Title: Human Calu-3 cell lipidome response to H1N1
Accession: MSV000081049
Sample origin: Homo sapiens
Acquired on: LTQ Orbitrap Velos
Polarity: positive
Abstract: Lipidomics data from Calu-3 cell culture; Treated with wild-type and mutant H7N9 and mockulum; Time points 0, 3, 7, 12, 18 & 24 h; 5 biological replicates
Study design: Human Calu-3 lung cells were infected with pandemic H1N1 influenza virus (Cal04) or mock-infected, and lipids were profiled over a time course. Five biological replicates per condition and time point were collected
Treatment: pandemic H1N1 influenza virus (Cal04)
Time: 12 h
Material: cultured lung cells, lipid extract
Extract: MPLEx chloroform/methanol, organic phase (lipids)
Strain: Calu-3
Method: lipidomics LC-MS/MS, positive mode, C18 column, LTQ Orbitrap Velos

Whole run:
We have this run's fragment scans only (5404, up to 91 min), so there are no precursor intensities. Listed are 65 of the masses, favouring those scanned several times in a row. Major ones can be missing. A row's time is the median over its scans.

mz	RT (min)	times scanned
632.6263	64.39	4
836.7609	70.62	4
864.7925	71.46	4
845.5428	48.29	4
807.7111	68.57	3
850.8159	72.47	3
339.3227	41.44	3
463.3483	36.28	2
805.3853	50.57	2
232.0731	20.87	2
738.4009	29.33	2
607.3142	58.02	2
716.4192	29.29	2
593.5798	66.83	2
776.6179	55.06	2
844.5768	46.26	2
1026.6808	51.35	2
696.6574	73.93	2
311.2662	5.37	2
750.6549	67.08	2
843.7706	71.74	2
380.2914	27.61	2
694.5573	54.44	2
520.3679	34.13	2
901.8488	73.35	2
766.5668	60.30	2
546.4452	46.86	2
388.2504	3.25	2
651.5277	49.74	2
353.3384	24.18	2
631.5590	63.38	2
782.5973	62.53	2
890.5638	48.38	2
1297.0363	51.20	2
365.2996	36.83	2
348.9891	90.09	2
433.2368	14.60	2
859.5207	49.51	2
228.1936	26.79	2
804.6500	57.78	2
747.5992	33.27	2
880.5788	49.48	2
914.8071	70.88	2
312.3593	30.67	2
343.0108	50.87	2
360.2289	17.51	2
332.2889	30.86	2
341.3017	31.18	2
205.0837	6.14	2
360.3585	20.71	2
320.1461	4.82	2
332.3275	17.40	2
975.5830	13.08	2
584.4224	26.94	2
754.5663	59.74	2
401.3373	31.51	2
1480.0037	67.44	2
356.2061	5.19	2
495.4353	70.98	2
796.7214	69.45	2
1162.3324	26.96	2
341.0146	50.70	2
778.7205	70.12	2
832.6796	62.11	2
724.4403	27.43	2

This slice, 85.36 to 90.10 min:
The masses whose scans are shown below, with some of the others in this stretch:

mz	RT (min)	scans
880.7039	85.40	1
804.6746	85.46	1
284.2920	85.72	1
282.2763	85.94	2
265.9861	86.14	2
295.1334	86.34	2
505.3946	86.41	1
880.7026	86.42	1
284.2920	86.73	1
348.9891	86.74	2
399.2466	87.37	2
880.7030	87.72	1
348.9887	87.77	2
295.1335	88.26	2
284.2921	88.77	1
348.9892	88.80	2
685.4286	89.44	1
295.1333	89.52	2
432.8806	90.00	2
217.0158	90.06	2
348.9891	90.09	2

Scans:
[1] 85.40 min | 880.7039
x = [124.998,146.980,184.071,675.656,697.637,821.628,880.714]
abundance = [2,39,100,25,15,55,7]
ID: Tentative composition C50H100NNaO7P+. (p = 0.75). Likely class: Glycerophospholipids.
Assigned peaks: 146.980 = C2H5NaO4P+ | 880.714 = C50H100NNaO7P+ (precursor)

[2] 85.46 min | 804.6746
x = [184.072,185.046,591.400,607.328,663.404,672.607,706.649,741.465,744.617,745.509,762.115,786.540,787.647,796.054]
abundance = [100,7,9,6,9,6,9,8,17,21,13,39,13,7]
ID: Lipid: PC O-38:0 (C46H94NO7P, [M+H]+).
Assigned peaks: 184.072 = C5H15NO4P+ | 744.617 = C43H87NO6P+ (loss of C3H8O) | 787.647 = C46H92O7P+ (loss of NH3)

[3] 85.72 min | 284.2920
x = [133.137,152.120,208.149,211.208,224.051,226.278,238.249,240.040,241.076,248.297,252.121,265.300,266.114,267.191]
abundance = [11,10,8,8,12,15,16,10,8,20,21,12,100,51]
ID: Tentative composition C18H38NO+. Some main peaks are unassigned, so the spectrum may be mixed.

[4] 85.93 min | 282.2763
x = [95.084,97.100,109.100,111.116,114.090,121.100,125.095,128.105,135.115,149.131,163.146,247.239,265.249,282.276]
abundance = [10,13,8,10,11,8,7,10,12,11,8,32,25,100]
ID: Tentatively the lipid FA 18:1 amide (C18H35NO, [M+H]+). (p = 0.61).
Assigned peaks: 95.084 = C7H11+ | 97.100 = C7H13+ | 109.100 = C8H13+ | 111.116 = C8H15+ | 114.090 = C6H12NO+ | 121.100 = C9H13+ | 125.095 = C8H13O+ | 128.105 = C7H14NO+ | 135.115 = C10H15+ | 149.131 = C11H17+ | 247.239 = C18H31+ (loss of H2O + NH3) | 265.249 = C18H33O+ (loss of NH3) | 282.276 = C18H36NO+ (precursor)

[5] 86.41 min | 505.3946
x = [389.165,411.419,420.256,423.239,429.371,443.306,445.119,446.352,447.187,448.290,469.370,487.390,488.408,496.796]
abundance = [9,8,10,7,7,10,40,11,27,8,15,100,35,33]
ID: Tentative composition C30H53N2O4+. A better scan would help confirm this.

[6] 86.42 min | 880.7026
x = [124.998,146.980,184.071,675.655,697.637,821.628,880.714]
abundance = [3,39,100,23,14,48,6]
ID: Tentative composition C50H100NNaO7P+. (p = 0.75).
Assigned peaks: 146.980 = C2H5NaO4P+ | 675.655 = C43H88NaO3+ | 821.628 = C47H91NaO7P+ (loss of C3H9N) | 880.714 = C50H100NNaO7P+ (precursor)

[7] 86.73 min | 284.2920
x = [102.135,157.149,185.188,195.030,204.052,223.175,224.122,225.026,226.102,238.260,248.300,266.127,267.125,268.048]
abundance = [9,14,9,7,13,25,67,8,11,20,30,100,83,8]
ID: Tentative composition C18H38NO+. Some main peaks are unassigned, so the spectrum may be mixed.

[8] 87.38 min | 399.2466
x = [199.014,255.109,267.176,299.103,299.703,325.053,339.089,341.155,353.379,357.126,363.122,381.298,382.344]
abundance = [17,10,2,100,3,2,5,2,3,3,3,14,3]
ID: Composition C18H40O7P+; not identified further. A better scan would help confirm this. Some main peaks are unassigned, so the spectrum may be mixed.

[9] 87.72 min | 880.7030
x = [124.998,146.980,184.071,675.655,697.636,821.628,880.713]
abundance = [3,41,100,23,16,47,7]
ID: Tentative composition C50H100NNaO7P+. (p = 0.75). Likely class: Glycerophospholipids.
Assigned peaks: 146.980 = C2H5NaO4P+ | 675.655 = C43H88NaO3+ | 880.713 = C50H100NNaO7P+ (precursor)

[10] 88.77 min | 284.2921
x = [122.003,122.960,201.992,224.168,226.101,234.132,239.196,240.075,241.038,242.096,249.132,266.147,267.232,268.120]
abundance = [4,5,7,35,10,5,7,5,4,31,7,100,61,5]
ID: Tentative composition C18H38NO+. Some main peaks are unassigned, so the spectrum may be mixed.

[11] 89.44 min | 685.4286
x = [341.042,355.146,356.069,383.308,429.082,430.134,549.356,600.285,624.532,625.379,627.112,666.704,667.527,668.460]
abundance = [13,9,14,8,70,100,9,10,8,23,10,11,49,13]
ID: Composition C42H63NaO4P+; not identified further. This ion alone may not settle the call.

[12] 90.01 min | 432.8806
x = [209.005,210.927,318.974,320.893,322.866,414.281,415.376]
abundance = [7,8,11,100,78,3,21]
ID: Reads as inorganic or metal-containing ion. A better scan would help confirm this. (p = 0.78)

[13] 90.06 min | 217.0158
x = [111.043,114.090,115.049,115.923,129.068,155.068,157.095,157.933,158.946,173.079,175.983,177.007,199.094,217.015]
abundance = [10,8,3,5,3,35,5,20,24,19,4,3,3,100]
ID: Small ions: 111.043 C6H7O2+.

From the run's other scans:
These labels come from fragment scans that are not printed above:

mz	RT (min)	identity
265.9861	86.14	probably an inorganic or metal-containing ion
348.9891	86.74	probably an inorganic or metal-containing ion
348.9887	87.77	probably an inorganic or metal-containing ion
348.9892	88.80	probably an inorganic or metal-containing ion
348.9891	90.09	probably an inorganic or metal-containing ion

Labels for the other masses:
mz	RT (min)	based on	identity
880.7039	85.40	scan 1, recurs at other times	tentatively C50H100NNaO7P+ (perhaps background, or a peak's tail)
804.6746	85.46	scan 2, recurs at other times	PC O-38:0, C46H94NO7P [M+H]+ (perhaps background, or a peak's tail)
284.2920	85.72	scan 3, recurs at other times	tentatively C18H38NO+ (the spectrum may be mixed) (perhaps background, or a peak's tail)
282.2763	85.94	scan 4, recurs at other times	tentatively FA 18:1 amide, C18H35NO [M+H]+, usually a lab contaminant (perhaps background, or a peak's tail)
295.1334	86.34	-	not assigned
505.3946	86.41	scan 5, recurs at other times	tentatively C30H53N2O4+ (perhaps background, or a peak's tail)
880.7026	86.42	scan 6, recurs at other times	tentatively C50H100NNaO7P+ (perhaps background, or a peak's tail)
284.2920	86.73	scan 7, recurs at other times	tentatively C18H38NO+ (the spectrum may be mixed) (perhaps background, or a peak's tail)
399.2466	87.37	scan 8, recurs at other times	probably C18H40O7P+ (the spectrum may be mixed) (perhaps background, or a peak's tail)
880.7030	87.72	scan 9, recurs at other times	tentatively C50H100NNaO7P+ (perhaps background, or a peak's tail)
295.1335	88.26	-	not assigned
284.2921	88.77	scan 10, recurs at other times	tentatively C18H38NO+ (the spectrum may be mixed) (perhaps background, or a peak's tail)
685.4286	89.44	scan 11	probably C42H63NaO4P+
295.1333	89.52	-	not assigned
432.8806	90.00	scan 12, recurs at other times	probably an inorganic or metal-containing ion (perhaps background, or a peak's tail)
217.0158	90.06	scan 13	not assigned